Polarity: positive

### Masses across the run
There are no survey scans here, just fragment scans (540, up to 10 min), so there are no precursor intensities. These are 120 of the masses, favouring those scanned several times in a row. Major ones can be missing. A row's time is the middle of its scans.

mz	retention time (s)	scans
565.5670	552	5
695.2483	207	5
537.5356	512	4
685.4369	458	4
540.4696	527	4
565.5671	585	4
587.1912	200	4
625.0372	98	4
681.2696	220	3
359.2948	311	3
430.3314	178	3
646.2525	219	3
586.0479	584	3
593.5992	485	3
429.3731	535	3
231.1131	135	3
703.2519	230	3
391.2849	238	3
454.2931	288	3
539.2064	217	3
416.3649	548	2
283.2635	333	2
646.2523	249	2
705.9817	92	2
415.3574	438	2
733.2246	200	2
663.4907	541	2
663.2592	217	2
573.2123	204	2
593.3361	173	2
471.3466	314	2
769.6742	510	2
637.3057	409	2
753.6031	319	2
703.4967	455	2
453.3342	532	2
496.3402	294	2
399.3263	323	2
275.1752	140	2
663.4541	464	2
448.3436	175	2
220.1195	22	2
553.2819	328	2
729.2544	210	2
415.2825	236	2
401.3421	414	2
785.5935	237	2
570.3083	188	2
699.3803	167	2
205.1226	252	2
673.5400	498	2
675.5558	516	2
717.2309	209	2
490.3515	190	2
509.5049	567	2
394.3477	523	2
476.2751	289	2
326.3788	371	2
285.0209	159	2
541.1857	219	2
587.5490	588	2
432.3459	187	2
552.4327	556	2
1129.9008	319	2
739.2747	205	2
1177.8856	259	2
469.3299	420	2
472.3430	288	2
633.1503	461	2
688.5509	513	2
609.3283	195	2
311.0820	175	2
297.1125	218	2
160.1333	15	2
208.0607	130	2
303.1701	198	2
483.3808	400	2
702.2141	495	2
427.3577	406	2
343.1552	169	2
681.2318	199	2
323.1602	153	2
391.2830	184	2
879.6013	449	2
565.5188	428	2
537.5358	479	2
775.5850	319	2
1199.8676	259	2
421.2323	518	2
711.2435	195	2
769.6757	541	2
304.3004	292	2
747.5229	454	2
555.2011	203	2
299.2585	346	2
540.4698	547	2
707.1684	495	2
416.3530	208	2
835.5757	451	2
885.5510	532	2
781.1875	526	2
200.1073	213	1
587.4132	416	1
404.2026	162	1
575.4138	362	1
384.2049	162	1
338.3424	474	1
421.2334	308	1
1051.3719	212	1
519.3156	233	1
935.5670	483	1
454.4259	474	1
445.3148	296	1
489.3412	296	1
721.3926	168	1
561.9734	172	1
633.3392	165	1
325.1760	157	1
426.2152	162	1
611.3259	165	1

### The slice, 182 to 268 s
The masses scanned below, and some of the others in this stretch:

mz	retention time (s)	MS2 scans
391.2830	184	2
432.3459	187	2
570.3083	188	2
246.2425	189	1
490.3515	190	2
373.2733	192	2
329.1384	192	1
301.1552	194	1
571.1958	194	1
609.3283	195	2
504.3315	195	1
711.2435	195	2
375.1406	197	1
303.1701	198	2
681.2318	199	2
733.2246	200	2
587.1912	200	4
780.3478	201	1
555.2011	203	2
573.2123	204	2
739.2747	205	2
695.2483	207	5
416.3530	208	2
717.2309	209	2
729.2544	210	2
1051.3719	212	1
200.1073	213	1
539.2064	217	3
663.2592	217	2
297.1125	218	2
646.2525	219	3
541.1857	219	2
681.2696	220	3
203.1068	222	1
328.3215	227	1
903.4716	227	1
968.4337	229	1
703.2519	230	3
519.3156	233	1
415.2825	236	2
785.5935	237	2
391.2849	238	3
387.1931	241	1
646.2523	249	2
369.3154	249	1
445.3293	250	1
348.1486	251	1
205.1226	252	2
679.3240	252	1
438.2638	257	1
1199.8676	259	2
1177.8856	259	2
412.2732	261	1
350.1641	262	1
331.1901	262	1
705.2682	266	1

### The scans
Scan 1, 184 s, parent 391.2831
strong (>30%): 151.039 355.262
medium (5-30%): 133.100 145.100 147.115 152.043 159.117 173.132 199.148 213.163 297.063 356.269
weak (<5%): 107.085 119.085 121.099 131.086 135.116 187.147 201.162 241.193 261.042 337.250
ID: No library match. Formula candidates: C24H39O4+ 0.82. Assuming C24H39O4+: fragment formulas: 355.262 C24H35O2+, 199.148 C15H19+, 173.132 C13H17+, 159.117 C12H15+, 151.039 C8H7O3+, 135.116 C10H15+, 131.086 C10H11+, 119.085 C9H11+. Mass differences fit 2 H2O to 355.262.

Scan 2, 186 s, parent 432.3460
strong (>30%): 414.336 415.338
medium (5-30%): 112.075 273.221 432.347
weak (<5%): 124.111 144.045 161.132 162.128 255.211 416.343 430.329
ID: Ion C27H46NO3+, likely [M+H]+ of C27H45NO3; structure open. (p = 0.90). Class: Steroids and steroid derivatives. This scan alone may not settle the call.
Peak assignments: m/z 432.347 precursor; m/z 414.336 C27H44NO2+ (loss of H2O); m/z 273.221 C19H29O+; m/z 255.211 C19H27+; m/z 112.075 C6H10NO+

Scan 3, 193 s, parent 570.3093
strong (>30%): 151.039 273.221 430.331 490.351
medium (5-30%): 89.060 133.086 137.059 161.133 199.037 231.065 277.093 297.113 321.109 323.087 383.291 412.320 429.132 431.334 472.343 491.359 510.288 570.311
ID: Tentative composition C29H48NO8S+. (p = 0.77).
Peak assignments: m/z 570.311 precursor; m/z 510.288 C27H44NO6S+ (loss of C2H4O2); m/z 490.351 C29H48NO5+ (loss of SO3); m/z 472.343 C29H46NO4+ (loss of H2O4S); m/z 430.331 C27H44NO3+; m/z 297.113 C18H17O4+; m/z 277.093 C11H17O8+; m/z 273.221 C19H29O+; m/z 231.065 C13H11O4+; m/z 161.133 C12H17+; m/z 151.039 C8H7O3+; m/z 137.059 C8H9O2+

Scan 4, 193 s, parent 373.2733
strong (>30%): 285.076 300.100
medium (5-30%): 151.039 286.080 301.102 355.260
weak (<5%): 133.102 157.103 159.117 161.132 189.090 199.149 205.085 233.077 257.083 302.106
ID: Composition C24H37O3+; not identified further. This scan alone may not settle the call. Some main peaks are unassigned, so the spectrum may be mixed.

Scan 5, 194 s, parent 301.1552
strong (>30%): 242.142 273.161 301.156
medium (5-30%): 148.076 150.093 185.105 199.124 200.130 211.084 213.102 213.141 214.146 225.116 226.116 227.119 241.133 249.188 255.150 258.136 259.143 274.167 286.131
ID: Ion C17H21N2O3+, likely [M+H]+ of C17H20N2O3; structure open. (p = 0.76).
Peak assignments: m/z 301.156 precursor; m/z 286.131 C16H18N2O3+•; m/z 273.161 C16H21N2O2+ (loss of CO); m/z 258.136 C15H18N2O2+•; m/z 255.150 C16H19N2O+ (loss of CH2O2); m/z 242.142 C15H18N2O+•; m/z 227.119 C14H15N2O+ (loss of C3H6O2); m/z 225.116 C15H15NO+•; m/z 214.146 C14H18N2+•; m/z 213.102 C13H13N2O+ (loss of C4H8O2); m/z 148.076 C9H10NO+

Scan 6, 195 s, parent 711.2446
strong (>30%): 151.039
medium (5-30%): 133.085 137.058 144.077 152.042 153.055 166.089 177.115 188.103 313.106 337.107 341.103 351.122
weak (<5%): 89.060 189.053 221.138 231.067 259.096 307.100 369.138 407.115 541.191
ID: Tentative composition C40H39O12+. This scan alone may not settle the call. (p = 0.84).
Peak assignments: m/z 351.122 C21H19O5+; m/z 341.103 C19H17O6+; m/z 337.107 C20H17O5+; m/z 313.106 C18H17O5+; m/z 259.096 C15H15O4+; m/z 153.055 C8H9O3+; m/z 151.039 C8H7O3+; m/z 89.060 C4H9O2+

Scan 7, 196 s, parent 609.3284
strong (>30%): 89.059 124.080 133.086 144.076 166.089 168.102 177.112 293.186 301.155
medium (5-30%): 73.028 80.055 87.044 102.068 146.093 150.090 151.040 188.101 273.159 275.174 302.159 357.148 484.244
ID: Ion C33H45N4O7+, likely [M+H]+ of C33H44N4O7; structure open. (p = 0.76). Class: Tetrapyrroles and derivatives. This scan alone may not settle the call.
Peak assignments: m/z 484.244 C26H34N3O6+; m/z 301.155 C17H21N2O3+; m/z 293.186 C16H25N2O3+; m/z 273.159 C16H21N2O2+; m/z 168.102 C9H14NO2+; m/z 146.093 C5H12N3O2+; m/z 144.076 C5H10N3O2+; m/z 87.044 C4H7O2+; m/z 73.028 C3H5O2+
Possible structures for C33H44N4O7 [M+H]+ (probability): 0.22 CCC1=C(C)C(Cc2[nH]c(Cc3[nH]c(CC4NC(=O)C(C)=C4CCO)c(C)c3CCC(=O)O)c(CCC(=O)O)c2C)NC1=O; 0.03 CC=C1C(=O)NC(Cc2[nH]c(Cc3[nH]c(=CC4NC(=O)C(C)C4CC)c(=CO)c3CCC(=O)O)c(CCC(=O)O)c2C)C1C; 0.03 CCC1C(=O)NC(Cc2[nH]c(Cc3[nH]c(C=C4NC(=O)C(C)C4CC)c(C)c3CCC(=O)O)c(CCC(=O)O)c2C)C1=CO; 0.72 not listed

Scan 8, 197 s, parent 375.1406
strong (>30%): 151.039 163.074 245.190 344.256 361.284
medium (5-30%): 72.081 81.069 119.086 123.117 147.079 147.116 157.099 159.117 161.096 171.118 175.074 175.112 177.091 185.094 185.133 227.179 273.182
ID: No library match. No confident formula. Low-mass fragments fit 171.118 C13H15+, 159.117 C12H15+, 123.117 C9H15+, 119.086 C9H11+, 81.069 C6H9+, 72.081 C4H10N+.

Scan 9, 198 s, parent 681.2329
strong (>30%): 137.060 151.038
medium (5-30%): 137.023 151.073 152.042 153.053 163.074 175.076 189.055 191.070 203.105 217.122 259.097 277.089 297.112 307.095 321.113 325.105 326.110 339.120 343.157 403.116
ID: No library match. No confident formula.

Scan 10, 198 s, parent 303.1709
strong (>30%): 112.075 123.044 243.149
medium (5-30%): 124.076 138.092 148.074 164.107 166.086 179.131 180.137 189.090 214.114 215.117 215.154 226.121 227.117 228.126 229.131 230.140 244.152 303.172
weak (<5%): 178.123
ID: Tentative composition C17H23N2O3+. (p = 0.67).
Peak assignments: m/z 303.172 precursor; m/z 243.149 C15H19N2O+ (loss of C2H4O2); m/z 228.126 C14H16N2O+•; m/z 227.117 C14H15N2O+ (loss of C3H8O2); m/z 215.154 C14H19N2+ (loss of C3H4O3); m/z 189.090 C12H13O2+; m/z 179.131 C11H17NO+•; m/z 178.123 C11H16NO+; m/z 166.086 C9H12NO2+; m/z 164.107 C10H14NO+; m/z 138.092 C8H12NO+; m/z 124.076 C7H10NO+; m/z 123.044 C7H7O2+; m/z 112.075 C6H10NO+

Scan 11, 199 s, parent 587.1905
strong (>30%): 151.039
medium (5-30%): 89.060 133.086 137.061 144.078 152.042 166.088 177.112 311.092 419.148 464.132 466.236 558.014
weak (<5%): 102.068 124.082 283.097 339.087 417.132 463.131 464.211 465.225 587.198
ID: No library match. No confident formula. Low-mass fragments fit 133.086 C6H13O3+, 89.060 C4H9O2+.

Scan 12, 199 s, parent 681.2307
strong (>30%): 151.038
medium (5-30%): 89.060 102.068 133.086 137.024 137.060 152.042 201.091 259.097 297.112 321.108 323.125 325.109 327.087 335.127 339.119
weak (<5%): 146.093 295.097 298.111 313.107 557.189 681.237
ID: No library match. No confident formula. Low-mass fragments fit 137.060 C8H9O2+, 133.086 C6H13O3+, 89.060 C4H9O2+.

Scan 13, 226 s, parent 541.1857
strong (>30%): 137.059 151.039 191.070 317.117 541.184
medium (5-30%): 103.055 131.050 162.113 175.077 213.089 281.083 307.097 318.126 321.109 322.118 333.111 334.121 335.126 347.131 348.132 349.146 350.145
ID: Tentative composition C30H30NaO8+. This ion alone may not settle the call. (p = 0.86).
Peak assignments: m/z 541.184 precursor; m/z 335.126 C19H20NaO4+; m/z 322.118 C18H19NaO4+•; m/z 321.109 C18H18NaO4+; m/z 318.126 C21H18O3+•; m/z 317.117 C21H17O3+; m/z 307.097 C19H15O4+; m/z 213.089 C12H14NaO2+; m/z 191.070 C11H11O3+; m/z 151.039 C8H7O3+; m/z 137.059 C8H9O2+; m/z 131.050 C9H7O+; m/z 103.055 C8H7+

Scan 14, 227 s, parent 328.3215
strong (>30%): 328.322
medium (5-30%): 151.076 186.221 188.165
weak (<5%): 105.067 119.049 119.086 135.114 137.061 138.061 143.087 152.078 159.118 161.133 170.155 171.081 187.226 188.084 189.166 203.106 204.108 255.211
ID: Composition C20H42NO2+; not identified further. This scan alone may not settle the call.

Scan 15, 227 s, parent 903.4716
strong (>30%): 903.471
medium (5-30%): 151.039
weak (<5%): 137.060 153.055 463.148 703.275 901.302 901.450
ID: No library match. No confident formula. Low-mass fragments fit 153.055 C8H9O3+, 137.060 C8H9O2+.

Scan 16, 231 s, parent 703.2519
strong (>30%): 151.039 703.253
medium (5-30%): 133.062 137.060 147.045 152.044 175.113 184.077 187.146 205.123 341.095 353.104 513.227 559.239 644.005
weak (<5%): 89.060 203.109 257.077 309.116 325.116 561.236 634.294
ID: Tentative composition C40H40NaO10+. This scan alone may not settle the call. (p = 0.69).
Peak assignments: m/z 703.253 precursor; m/z 309.116 C10H22NaO9+; m/z 205.123 C13H17O2+; m/z 151.039 C8H7O3+; m/z 137.060 C8H9O2+; m/z 133.062 C7H10NaO+
Possible structures for C40H40O10 [M+Na]+ (probability): 0.27 Ramonanin B, (rel)-, C=C1C(c2ccc(O)c(OC)c2)OC(c2ccc(O)c(OC)c2)C12CCC1=C(C2)C(c2ccc(O)c(OC)c2)OC1c1ccc(O)c(OC)c1; 0.03 C=C1C(c2ccc(O)c(OC)c2)OC(c2ccc(O)c(OC)c2)C12CCC1=C(C2)C(c2ccc(O)c(CO)c2)OC1c1ccc(O)c(CO)c1; 0.70 not listed

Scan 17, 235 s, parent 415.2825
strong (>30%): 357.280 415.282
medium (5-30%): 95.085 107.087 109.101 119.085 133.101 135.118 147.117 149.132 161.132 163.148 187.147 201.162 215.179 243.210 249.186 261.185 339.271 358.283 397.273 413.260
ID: [M+Na]+ of C24H40O4; probably ChenoDeoxyCholic acid, CC(CCC(=O)O)C1CCC2C3C(O)CC4CC(O)CCC4(C)C3CCC12C or a near isomer. (p = 0.90). Class: Steroids and steroid derivatives.
Peak assignments: m/z 415.282 precursor; m/z 397.273 C24H38NaO3+ (loss of H2O); m/z 357.280 C24H37O2+; m/z 261.185 C17H25O2+; m/z 249.186 C16H25O2+; m/z 215.179 C16H23+; m/z 163.148 C12H19+; m/z 161.132 C12H17+; m/z 147.117 C11H15+; m/z 135.118 C10H15+; m/z 133.101 C10H13+; m/z 119.085 C9H11+; m/z 109.101 C8H13+; m/z 95.085 C7H11+

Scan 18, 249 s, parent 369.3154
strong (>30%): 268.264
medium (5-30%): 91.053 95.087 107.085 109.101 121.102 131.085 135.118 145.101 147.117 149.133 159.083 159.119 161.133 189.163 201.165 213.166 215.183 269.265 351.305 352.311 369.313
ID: Tentative composition C26H41O+.

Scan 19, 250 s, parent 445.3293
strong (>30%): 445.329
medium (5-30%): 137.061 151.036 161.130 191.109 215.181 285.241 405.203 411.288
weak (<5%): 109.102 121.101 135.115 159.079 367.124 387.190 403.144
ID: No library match. No confident formula. Low-mass fragments fit 137.061 C8H9O2+, 121.101 C9H13+, 109.102 C8H13+.

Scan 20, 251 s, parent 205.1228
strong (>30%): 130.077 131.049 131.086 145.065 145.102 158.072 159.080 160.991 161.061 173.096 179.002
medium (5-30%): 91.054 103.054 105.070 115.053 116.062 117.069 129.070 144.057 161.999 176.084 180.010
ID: Tentative composition C13H17O2+. (p = 0.89).
Peak assignments: m/z 176.084 C11H12O2+•; m/z 173.096 C12H13O+ (loss of CH4O); m/z 161.061 C10H9O2+ (loss of C3H8); m/z 159.080 C11H11O+ (loss of C2H6O); m/z 158.072 C11H10O+•; m/z 145.102 C11H13+ (loss of C2H4O2); m/z 145.065 C10H9O+ (loss of C3H8O); m/z 144.057 C10H8O+•; m/z 131.086 C10H11+ (loss of C3H6O2); m/z 131.049 C9H7O+ (loss of C4H10O); m/z 130.077 C10H10+•; m/z 129.070 C10H9+ (loss of C3H8O2); m/z 116.062 C9H8+•; m/z 115.053 C9H7+ (loss of C4H10O2); m/z 105.070 C8H9+; m/z 103.054 C8H7+; m/z 91.054 C7H7+

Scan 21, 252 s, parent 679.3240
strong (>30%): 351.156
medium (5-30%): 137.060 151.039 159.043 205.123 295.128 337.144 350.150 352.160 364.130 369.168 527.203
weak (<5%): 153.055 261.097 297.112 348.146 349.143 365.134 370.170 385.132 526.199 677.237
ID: Tentative composition C40H48NaO8+. (p = 0.54).
Peak assignments: m/z 527.203 C30H32NaO7+; m/z 369.168 C20H26NaO5+; m/z 351.156 C20H24NaO4+; m/z 350.150 C20H23NaO4+•; m/z 337.144 C21H21O4+; m/z 297.112 C18H17O4+; m/z 205.123 C13H17O2+; m/z 159.043 C8H8NaO2+; m/z 153.055 C8H9O3+; m/z 151.039 C8H7O3+; m/z 137.060 C8H9O2+

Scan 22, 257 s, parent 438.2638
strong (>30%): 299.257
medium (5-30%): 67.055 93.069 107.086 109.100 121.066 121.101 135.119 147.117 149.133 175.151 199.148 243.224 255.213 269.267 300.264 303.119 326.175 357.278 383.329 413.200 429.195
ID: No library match. No confident formula. Low-mass fragments fit 149.133 C11H17+, 147.117 C11H15+, 121.101 C9H13+, 107.086 C8H11+, 67.055 C5H7+.

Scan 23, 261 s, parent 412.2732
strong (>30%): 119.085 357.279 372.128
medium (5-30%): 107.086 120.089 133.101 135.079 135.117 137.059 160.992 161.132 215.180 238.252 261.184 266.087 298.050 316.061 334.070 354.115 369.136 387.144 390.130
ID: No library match. No confident formula. Low-mass fragments fit 135.117 C10H15+, 107.086 C8H11+.

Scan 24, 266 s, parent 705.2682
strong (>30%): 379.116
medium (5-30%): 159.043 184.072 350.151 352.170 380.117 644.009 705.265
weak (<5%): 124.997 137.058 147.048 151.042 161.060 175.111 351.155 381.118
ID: Level 4: C35H36F3N8O3P | [M+H]+.

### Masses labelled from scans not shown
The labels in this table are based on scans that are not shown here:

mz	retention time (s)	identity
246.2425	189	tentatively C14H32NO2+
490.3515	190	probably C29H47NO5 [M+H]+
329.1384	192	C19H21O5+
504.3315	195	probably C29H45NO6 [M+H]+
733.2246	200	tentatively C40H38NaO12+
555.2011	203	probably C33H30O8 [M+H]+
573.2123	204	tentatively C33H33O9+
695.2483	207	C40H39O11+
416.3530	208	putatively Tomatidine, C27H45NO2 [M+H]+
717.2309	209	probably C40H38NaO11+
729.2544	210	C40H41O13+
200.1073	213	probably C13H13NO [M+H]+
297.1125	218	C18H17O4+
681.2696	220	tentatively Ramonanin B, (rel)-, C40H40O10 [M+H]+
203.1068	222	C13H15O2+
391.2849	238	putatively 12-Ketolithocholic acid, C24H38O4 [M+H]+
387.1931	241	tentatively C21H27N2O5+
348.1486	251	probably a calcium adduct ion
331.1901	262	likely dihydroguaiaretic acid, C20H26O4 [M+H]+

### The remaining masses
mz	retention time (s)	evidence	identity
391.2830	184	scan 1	unassigned
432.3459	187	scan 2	probably C27H45NO3 [M+H]+
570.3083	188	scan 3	tentatively C29H48NO8S+
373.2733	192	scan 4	probably C24H37O3+ (the spectrum may be mixed)
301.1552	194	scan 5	probably C17H20N2O3 [M+H]+
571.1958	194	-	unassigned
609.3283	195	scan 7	probably C33H44N4O7 [M+H]+
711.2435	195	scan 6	tentatively C40H39O12+
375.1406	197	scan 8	unassigned
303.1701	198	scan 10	tentatively C17H23N2O3+
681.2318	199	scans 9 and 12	unassigned
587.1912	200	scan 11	unassigned
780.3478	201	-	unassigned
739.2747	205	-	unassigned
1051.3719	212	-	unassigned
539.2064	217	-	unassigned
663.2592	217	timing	probably [M+H-H2O]+ of the molecule that gives 681.2696 (tentatively Ramonanin B, (rel)-)
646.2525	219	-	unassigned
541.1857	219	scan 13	tentatively C30H30NaO8+
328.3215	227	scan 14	probably C20H42NO2+
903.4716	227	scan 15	unassigned
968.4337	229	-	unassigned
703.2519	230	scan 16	tentatively C40H40NaO10+
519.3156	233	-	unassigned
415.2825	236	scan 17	likely ChenoDeoxyCholic acid or an isomer, C24H40O4 [M+Na]+
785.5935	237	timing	probably [2M+H]+ of the molecule that gives 415.2825 (likely ChenoDeoxyCholic acid or an isomer)
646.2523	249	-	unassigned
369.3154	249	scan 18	tentatively C26H41O+
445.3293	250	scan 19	unassigned
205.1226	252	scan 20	tentatively C13H17O2+
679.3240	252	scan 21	tentatively C40H48NaO8+
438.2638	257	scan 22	unassigned
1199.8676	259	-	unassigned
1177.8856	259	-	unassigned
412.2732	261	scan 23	unassigned
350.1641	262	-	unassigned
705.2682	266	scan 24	probably C35H36F3N8O3P [M+H]+

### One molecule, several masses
- At 220 s, 2 masses probably come from one molecule, tentatively Ramonanin B, (rel)- (C40H40O10): 681.2696 [M+H]+ and 663.2592 [M+H-H2O]+.
- At 236 s, 2 masses probably come from one molecule, likely ChenoDeoxyCholic acid or an isomer (C24H40O4): 415.2825 [M+Na]+ and 785.5935 [2M+H]+.